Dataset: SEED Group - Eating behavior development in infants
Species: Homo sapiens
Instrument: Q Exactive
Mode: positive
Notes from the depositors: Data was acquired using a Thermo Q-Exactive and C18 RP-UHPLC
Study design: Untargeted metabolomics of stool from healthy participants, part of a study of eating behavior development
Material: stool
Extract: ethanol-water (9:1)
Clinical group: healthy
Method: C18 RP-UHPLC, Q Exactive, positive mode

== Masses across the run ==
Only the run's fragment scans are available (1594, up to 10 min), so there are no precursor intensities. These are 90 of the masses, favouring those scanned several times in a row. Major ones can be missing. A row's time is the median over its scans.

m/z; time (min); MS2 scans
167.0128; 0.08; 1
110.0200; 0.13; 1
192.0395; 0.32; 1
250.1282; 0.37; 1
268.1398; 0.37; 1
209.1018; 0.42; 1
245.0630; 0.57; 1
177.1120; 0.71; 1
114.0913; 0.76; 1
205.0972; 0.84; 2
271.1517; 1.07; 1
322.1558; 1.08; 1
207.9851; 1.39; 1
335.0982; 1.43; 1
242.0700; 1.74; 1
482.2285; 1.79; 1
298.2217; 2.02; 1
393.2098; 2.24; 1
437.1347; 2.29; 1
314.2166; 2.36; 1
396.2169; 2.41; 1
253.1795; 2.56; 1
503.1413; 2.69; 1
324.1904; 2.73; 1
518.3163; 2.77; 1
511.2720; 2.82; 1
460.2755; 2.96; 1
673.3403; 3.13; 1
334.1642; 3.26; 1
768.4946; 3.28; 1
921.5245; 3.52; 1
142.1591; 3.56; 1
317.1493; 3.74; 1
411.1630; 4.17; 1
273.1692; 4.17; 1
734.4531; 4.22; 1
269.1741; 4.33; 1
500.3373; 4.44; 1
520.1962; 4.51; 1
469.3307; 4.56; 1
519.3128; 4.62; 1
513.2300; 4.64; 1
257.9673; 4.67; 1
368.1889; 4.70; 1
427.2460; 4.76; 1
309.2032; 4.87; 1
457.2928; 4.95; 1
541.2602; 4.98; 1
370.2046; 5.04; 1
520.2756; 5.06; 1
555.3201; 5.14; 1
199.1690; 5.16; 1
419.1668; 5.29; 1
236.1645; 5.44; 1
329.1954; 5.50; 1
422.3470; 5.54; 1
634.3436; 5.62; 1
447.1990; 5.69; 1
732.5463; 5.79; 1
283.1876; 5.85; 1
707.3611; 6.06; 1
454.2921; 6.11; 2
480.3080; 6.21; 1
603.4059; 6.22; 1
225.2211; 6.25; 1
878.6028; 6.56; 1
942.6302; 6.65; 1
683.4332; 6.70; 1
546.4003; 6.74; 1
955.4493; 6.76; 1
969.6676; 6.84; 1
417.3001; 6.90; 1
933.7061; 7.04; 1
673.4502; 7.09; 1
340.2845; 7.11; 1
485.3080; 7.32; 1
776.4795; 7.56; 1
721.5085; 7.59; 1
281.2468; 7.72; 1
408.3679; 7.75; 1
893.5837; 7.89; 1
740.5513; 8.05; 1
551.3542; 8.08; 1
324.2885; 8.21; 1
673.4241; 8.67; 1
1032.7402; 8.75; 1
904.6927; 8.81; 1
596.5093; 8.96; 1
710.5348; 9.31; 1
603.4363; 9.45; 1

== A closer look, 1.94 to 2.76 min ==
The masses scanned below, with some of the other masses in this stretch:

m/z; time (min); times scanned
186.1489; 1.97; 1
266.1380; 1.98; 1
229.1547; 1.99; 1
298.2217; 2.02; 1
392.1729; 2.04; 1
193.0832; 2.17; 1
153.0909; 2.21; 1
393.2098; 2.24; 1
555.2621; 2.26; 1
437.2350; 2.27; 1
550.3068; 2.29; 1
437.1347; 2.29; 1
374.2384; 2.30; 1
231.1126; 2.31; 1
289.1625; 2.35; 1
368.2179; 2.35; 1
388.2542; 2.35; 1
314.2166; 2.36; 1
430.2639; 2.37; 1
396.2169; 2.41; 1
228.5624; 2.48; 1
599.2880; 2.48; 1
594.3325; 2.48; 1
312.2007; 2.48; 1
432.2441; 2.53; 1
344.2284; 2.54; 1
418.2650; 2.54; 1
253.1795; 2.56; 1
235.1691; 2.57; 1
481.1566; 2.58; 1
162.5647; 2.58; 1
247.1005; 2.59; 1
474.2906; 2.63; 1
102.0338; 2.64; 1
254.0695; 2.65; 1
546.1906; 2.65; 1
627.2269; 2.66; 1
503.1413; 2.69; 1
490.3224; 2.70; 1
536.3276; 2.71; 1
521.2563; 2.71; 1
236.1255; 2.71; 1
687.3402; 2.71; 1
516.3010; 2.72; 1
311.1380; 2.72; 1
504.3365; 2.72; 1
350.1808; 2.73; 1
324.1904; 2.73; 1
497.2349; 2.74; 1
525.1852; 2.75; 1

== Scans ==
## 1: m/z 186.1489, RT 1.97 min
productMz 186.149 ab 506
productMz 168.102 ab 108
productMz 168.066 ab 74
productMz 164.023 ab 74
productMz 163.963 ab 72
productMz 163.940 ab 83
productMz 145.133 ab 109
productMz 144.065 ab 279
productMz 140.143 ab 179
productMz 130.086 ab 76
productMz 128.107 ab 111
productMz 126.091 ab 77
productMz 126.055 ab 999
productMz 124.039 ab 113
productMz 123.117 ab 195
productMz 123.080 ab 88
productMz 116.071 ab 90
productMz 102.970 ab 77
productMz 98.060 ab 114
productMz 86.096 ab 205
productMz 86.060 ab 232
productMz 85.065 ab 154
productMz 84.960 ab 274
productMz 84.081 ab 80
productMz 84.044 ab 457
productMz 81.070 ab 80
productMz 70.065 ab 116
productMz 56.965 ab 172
C10H20NO2+; most likely C10H19NO2 as [M+H]+. No structure assigned.

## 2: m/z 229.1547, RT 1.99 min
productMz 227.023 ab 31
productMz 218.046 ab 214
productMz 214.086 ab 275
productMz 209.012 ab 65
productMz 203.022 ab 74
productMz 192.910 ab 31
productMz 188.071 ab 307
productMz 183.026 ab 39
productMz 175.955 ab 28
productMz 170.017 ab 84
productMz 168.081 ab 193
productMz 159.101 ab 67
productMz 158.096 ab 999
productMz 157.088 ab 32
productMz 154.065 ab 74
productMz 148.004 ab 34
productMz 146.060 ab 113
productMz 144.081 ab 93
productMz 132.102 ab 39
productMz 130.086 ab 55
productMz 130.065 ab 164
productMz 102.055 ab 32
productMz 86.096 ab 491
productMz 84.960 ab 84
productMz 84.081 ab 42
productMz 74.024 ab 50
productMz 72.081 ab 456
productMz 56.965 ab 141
C11H21N2O3+; most likely C11H20N2O3 as [M+H]+. No structure assigned. Confidence 0.78. Likely class: Carboxylic acids and derivatives. This scan alone may not settle the call.
Peak formulas, by exact mass: 72.081 = C4H10N+; 74.024 = C2H4NO2+; 84.081 = C5H10N+; 86.096 = C5H12N+; 130.065 = C9H8N+; 130.086 = C6H12NO2+ (C5H9NO lost); 144.081 = C10H10N+; 158.096 = C11H12N+

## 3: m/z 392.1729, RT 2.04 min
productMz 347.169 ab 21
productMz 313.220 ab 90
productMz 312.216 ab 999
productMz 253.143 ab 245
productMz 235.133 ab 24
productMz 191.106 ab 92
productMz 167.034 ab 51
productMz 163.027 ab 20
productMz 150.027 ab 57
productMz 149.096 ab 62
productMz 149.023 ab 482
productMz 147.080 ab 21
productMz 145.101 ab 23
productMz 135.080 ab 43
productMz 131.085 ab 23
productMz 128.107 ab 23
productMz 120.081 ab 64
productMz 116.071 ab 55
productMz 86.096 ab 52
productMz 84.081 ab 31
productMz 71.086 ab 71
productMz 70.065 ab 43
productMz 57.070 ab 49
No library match. Ranked ion formulas (unconfirmed): C17H30NO7S+ 0.77. Under C17H30NO7S+: fragment formulas: 312.216 C17H30NO4+, 253.143 C14H21O4+, 191.106 C12H15O2+, 167.034 C8H7O4+, 149.096 C10H13O+, 149.023 C8H5O3+, 135.080 C9H11O+, 120.081 C8H10N+, 116.071 C5H10NO2+, 86.096 C5H12N+, 71.086 C5H11+, 70.065 C4H8N+, 57.070 C4H9+. Precursor loses SO3 to 312.216.

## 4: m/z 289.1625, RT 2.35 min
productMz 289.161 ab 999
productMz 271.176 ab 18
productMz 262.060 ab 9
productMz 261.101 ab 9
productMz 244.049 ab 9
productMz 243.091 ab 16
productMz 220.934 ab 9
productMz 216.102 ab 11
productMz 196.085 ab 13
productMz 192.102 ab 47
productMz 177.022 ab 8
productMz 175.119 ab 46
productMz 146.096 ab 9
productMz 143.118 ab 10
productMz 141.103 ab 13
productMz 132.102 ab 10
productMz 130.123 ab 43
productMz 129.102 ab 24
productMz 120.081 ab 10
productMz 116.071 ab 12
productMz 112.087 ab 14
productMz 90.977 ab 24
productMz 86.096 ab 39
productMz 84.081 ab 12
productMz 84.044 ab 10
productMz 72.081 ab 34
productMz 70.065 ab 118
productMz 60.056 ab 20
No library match. Formula: undetermined. Fragments with one fitting formula: 146.096 C10H12N+, 143.118 C7H15N2O+, 141.103 C7H13N2O+, 132.102 C6H14NO2+, 130.123 C7H16NO+, 129.102 C6H13N2O+, 120.081 C8H10N+, 116.071 C5H10NO2+, 86.096 C5H12N+, 84.081 C5H10N+, 84.044 C4H6NO+, 72.081 C4H10N+, 70.065 C4H8N+.

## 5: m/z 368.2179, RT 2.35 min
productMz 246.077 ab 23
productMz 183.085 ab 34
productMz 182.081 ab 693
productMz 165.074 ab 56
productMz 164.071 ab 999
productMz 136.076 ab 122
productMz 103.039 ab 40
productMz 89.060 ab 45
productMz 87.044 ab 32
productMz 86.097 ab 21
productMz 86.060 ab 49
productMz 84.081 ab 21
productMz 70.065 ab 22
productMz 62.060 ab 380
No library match. Ranked ion formulas (unconfirmed): C18H30N3O5+ 0.52. If right, neutral C18H29N3O5, [M+H]+. Under C18H30N3O5+: assigned ions: 182.081 C9H12NO3+, 164.071 C9H10NO2+, 136.076 C8H10NO+, 86.060 C4H8NO+, 62.060 C2H8NO+.

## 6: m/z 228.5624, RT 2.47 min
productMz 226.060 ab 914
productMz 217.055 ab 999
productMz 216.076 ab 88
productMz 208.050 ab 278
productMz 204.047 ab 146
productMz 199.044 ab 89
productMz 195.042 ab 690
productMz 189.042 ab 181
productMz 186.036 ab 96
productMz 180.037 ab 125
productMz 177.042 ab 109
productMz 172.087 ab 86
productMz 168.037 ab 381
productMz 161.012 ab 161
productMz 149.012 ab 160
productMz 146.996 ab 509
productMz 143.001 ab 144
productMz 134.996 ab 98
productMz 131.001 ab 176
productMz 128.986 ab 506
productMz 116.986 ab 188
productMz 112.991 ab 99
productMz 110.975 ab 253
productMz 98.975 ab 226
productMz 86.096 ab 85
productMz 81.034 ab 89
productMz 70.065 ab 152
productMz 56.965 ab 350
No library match. Formula: undetermined.

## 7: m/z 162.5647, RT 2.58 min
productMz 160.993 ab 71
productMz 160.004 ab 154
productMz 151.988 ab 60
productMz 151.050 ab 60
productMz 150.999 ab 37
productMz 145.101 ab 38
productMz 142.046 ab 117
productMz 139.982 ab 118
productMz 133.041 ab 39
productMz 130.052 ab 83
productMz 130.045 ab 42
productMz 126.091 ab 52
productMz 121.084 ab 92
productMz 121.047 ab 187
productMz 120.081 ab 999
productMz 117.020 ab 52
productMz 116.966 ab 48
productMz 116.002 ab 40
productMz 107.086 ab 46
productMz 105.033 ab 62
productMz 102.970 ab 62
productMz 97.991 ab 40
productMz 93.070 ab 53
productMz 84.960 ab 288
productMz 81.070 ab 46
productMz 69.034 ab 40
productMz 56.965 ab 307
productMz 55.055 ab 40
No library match. Formula: undetermined.

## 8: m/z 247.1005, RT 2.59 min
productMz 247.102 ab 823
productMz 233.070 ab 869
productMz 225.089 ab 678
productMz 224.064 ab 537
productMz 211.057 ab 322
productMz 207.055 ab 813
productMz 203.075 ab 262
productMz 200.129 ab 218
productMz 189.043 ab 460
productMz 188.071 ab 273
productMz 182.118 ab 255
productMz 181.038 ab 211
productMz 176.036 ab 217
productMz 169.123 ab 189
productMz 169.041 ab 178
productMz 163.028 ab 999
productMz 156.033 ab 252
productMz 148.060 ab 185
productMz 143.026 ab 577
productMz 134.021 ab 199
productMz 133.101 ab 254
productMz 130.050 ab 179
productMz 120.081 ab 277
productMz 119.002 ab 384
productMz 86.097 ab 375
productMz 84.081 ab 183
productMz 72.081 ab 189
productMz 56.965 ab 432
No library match. Formula: undetermined. Fragments with one fitting formula: 169.123 C10H17O2+, 120.081 C8H10N+.

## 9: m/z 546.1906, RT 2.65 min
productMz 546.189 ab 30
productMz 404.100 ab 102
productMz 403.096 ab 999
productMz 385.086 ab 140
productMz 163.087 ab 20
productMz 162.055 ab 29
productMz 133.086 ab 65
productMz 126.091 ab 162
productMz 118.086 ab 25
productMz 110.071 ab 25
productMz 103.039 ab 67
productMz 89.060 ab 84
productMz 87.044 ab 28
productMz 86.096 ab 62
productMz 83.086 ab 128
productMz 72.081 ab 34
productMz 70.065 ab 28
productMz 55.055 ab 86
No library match. Formula: undetermined. Fragments with one fitting formula: 126.091 C7H12NO+, 103.039 C4H7O3+, 89.060 C4H9O2+, 86.096 C5H12N+, 83.086 C6H11+, 55.055 C4H7+.

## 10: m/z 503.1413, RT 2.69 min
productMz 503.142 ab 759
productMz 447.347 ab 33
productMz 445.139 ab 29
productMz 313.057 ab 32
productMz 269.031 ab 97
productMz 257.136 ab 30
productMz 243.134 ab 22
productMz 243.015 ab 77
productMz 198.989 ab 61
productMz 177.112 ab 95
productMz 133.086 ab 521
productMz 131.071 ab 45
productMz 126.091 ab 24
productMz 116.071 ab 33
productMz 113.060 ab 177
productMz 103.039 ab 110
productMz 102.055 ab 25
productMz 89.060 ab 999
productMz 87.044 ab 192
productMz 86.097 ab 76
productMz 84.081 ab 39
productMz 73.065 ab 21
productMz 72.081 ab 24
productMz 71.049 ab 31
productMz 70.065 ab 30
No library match. Formula: undetermined. Fragments with one fitting formula: 103.039 C4H7O3+, 89.060 C4H9O2+, 87.044 C4H7O2+, 86.097 C5H12N+.

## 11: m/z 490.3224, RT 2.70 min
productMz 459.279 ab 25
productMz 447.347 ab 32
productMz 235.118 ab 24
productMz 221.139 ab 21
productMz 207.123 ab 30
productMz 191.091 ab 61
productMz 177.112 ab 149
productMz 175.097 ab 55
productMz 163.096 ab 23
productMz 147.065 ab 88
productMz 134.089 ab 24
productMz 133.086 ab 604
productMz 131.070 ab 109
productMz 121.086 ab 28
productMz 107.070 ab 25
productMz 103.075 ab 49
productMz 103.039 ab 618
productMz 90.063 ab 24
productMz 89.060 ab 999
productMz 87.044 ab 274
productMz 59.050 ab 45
[M+NH4]+ of C21H44O11; best candidate, uncertain: COCCOCCOCCOCCOCCOCCOCCOCCOCCOCCO. Confidence 0.53.
Peak formulas, by exact mass: 59.050 = C3H7O+; 87.044 = C4H7O2+; 89.060 = C4H9O2+; 103.039 = C4H7O3+; 103.075 = C5H11O2+; 131.070 = C6H11O3+; 147.065 = C6H11O4+; 175.097 = C8H15O4+; 177.112 = C8H17O4+; 191.091 = C8H15O5+
Chance of each structure for C21H44O11 [M+NH4]+: COCCOCCOCCOCCOCCOCCOCCOCCOCCOCCO (53%); other (47%)

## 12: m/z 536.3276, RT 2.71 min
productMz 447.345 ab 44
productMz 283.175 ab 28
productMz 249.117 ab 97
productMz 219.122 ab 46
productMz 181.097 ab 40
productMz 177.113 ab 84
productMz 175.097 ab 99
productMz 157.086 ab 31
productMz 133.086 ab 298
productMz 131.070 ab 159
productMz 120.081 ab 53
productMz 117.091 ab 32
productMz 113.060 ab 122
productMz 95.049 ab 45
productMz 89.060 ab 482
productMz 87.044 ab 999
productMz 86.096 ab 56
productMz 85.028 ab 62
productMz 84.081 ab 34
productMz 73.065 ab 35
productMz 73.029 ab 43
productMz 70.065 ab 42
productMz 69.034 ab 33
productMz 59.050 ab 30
C22H50NO13+; most likely C22H46O13 as [M+NH4]+. No structure assigned. Confidence 0.82.
Peak formulas, by exact mass: 73.029 = C3H5O2+; 85.028 = C4H5O2+; 87.044 = C4H7O2+; 89.060 = C4H9O2+; 95.049 = C6H7O+; 113.060 = C6H9O2+; 131.070 = C6H11O3+; 175.097 = C8H15O4+; 177.113 = C8H17O4+; 219.122 = C10H19O5+

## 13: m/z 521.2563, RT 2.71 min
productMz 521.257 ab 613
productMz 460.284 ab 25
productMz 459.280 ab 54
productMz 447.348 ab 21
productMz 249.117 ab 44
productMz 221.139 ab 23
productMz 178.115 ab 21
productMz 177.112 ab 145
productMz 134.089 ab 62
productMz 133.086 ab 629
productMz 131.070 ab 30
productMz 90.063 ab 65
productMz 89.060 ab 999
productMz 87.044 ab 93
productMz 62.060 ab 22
C22H42NaO12+; most likely C22H42O12 as [M+Na]+. No structure assigned. Another ion of the same compound would help confirm this. Confidence 0.90.
Peak formulas, by exact mass: 87.044 = C4H7O2+; 89.060 = C4H9O2+; 177.112 = C8H17O4+; 521.257 = C22H42NaO12+ (precursor)

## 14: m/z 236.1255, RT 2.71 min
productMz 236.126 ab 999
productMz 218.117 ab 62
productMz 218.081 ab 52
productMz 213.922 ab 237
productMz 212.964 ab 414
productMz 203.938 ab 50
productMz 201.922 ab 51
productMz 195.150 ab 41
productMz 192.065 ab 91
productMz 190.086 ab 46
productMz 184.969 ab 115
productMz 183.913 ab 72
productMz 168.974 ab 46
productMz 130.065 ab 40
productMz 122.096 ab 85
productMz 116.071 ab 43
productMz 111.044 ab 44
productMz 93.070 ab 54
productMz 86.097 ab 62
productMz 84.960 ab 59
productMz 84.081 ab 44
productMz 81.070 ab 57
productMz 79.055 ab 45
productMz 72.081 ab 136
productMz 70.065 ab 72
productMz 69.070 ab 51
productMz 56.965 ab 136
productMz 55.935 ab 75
Ion formula C11H19NNaO3+; adduct and structure open. Another ion of the same compound would help confirm this.

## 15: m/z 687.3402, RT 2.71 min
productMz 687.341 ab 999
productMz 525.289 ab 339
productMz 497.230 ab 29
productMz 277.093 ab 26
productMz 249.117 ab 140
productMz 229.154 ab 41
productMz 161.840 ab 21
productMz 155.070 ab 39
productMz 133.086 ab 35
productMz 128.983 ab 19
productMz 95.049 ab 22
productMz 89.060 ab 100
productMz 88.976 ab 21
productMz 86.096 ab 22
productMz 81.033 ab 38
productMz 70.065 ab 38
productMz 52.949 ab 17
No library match. Formula: undetermined. Precursor loses C6H10O5 to 525.289. Fragments with one fitting formula: 155.070 C8H11O3+, 89.060 C4H9O2+, 86.096 C5H12N+, 70.065 C4H8N+.

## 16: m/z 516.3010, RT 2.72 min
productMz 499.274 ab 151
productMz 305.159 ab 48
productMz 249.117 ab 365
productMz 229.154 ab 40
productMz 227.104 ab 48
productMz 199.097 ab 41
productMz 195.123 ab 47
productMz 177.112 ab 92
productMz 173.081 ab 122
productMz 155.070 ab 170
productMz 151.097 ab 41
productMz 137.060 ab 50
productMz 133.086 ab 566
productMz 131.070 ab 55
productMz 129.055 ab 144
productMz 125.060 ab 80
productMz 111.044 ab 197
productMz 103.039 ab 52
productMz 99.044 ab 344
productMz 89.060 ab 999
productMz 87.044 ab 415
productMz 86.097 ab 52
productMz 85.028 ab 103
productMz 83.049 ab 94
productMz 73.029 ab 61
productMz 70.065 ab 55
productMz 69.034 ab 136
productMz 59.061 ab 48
Elutes with scan 13, and the two masses fit one molecule, C22H42O12, as [M+Na]+ there and [M+NH4]+ here. So this ion is probably C22H46NO12+.
Peak formulas, by exact mass: 69.034 = C4H5O+; 73.029 = C3H5O2+; 83.049 = C5H7O+; 85.028 = C4H5O2+; 87.044 = C4H7O2+; 89.060 = C4H9O2+; 99.044 = C5H7O2+; 103.039 = C4H7O3+; 111.044 = C6H7O2+; 125.060 = C7H9O2+; 129.055 = C6H9O3+; 131.070 = C6H11O3+; 137.060 = C8H9O2+; 151.097 = C6H15O4+; 155.070 = C8H11O3+; 173.081 = C8H13O4+; 177.112 = C8H17O4+; 195.123 = C8H19O5+; 199.097 = C10H15O4+; 499.274 = C22H43O12+ (NH3 lost)
Chance of each structure for C22H42O12 [M+NH4]+: OCCOCCOCCOCCOC1COC2C(OCCOCCOCCOCCO)COC12 (28%); O=C(CCCCC(=O)OCCOCCOCCOCCO)OCCOCCOCCOCCO (6%); OCCOCCOCCOCCOCCOC1COC2C(OCCOCCOCCO)COC12 (in silico) (3%); other (63%)

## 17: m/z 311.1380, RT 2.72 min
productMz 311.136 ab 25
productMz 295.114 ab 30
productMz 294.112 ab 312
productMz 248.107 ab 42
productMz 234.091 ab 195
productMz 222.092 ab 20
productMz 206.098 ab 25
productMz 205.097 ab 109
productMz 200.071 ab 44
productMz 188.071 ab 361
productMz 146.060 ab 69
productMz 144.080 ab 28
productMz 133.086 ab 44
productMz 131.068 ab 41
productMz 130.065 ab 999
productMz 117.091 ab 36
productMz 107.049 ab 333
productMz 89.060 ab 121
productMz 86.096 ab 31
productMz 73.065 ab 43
[M+H]+ of C18H18N2O3; a weak lead is O=C(O)C(Cc1c[nH]c2ccccc12)NCc1ccc(O)cc1 or something close to it. Confidence 0.52.
Peak formulas, by exact mass: 73.065 = C4H9O+; 107.049 = C7H7O+; 130.065 = C9H8N+; 146.060 = C9H8NO+; 188.071 = C11H10NO2+; 200.071 = C12H10NO2+; 205.097 = C11H13N2O2+; 234.091 = C16H12NO+ (C2H7NO2 lost); 248.107 = C17H14NO+ (CH5NO2 lost); 294.112 = C18H16NO3+ (NH3 lost); 311.136 = C18H19N2O3+ (precursor)
Chance of each structure for C18H18N2O3 [M+H]+: O=C(O)C(Cc1c[nH]c2ccccc12)NCc1ccc(O)cc1 (31%); other (69%)

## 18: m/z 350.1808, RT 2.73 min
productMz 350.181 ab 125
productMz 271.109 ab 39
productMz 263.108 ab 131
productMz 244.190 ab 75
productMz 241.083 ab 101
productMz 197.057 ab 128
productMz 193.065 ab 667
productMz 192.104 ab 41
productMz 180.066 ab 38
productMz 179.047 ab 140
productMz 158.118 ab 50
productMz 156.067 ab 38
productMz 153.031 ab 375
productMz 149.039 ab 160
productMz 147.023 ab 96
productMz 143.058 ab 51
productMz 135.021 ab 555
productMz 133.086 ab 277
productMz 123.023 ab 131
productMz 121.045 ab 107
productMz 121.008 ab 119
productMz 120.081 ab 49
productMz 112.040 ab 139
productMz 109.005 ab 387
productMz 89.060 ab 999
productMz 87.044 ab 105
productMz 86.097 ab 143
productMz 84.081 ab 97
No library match. Formula: undetermined. Fragments with one fitting formula: 112.040 C5H6NO2+, 89.060 C4H9O2+, 87.044 C4H7O2+, 86.097 C5H12N+, 84.081 C5H10N+.

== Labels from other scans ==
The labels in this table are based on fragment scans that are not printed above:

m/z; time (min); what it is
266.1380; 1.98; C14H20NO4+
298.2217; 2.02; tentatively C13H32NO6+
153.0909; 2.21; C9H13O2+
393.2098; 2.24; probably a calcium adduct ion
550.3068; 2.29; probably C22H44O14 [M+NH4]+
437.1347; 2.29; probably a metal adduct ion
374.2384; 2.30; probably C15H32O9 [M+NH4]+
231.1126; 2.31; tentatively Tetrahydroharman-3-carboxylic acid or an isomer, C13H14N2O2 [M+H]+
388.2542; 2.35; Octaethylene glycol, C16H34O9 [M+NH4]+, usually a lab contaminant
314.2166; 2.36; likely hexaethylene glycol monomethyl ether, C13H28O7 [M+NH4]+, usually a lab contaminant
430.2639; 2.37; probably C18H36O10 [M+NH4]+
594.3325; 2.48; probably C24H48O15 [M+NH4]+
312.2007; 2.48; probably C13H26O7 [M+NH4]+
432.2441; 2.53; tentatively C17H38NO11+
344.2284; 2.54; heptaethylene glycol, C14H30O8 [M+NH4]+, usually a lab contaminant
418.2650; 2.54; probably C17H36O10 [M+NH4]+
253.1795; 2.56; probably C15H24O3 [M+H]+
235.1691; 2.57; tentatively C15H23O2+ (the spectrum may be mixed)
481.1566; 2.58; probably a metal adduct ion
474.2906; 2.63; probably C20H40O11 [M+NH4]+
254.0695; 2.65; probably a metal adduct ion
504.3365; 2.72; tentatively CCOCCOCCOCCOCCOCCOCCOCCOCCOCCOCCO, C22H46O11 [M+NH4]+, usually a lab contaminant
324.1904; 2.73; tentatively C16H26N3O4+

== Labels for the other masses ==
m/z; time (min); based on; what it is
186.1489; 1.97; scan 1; probably C10H19NO2 [M+H]+
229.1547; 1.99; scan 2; probably C11H20N2O3 [M+H]+
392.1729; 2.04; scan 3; not assigned
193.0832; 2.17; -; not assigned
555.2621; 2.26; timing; probably [M+Na]+ of the molecule that gives 550.3068 (C22H44O14)
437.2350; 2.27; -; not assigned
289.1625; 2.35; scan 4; not assigned
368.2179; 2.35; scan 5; not assigned
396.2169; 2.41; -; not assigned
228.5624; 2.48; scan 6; not assigned
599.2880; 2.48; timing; probably [M+Na]+ of the molecule that gives 594.3325 (C24H48O15)
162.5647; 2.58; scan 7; not assigned
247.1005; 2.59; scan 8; not assigned
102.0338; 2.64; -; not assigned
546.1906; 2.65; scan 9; not assigned
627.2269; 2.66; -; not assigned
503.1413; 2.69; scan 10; not assigned
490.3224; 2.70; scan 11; tentatively COCCOCCOCCOCCOCCOCCOCCOCCOCCOCCO, C21H44O11 [M+NH4]+, usually a lab contaminant
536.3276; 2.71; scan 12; probably C22H46O13 [M+NH4]+
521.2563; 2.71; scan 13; probably C22H42O12 [M+Na]+
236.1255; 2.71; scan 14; probably C11H19NNaO3+
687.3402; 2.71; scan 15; not assigned
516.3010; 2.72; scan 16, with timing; probably [M+NH4]+ of the molecule that gives 521.2563 (C22H42O12)
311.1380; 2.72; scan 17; tentatively O=C(O)C(Cc1c[nH]c2ccccc12)NCc1ccc(O)cc1 or an isomer, C18H18N2O3 [M+H]+
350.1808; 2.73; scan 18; not assigned
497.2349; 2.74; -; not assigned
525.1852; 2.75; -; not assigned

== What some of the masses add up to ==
- At 2.29 min, 2 masses probably come from one molecule, C22H44O14: 550.3068 [M+NH4]+ and 555.2621 [M+Na]+.
- At 2.48 min, 2 masses probably come from one molecule, C24H48O15: 594.3325 [M+NH4]+ and 599.2880 [M+Na]+.
- At 2.71 min, 2 masses probably come from one molecule, C22H42O12: 521.2563 [M+Na]+ and 516.3010 [M+NH4]+.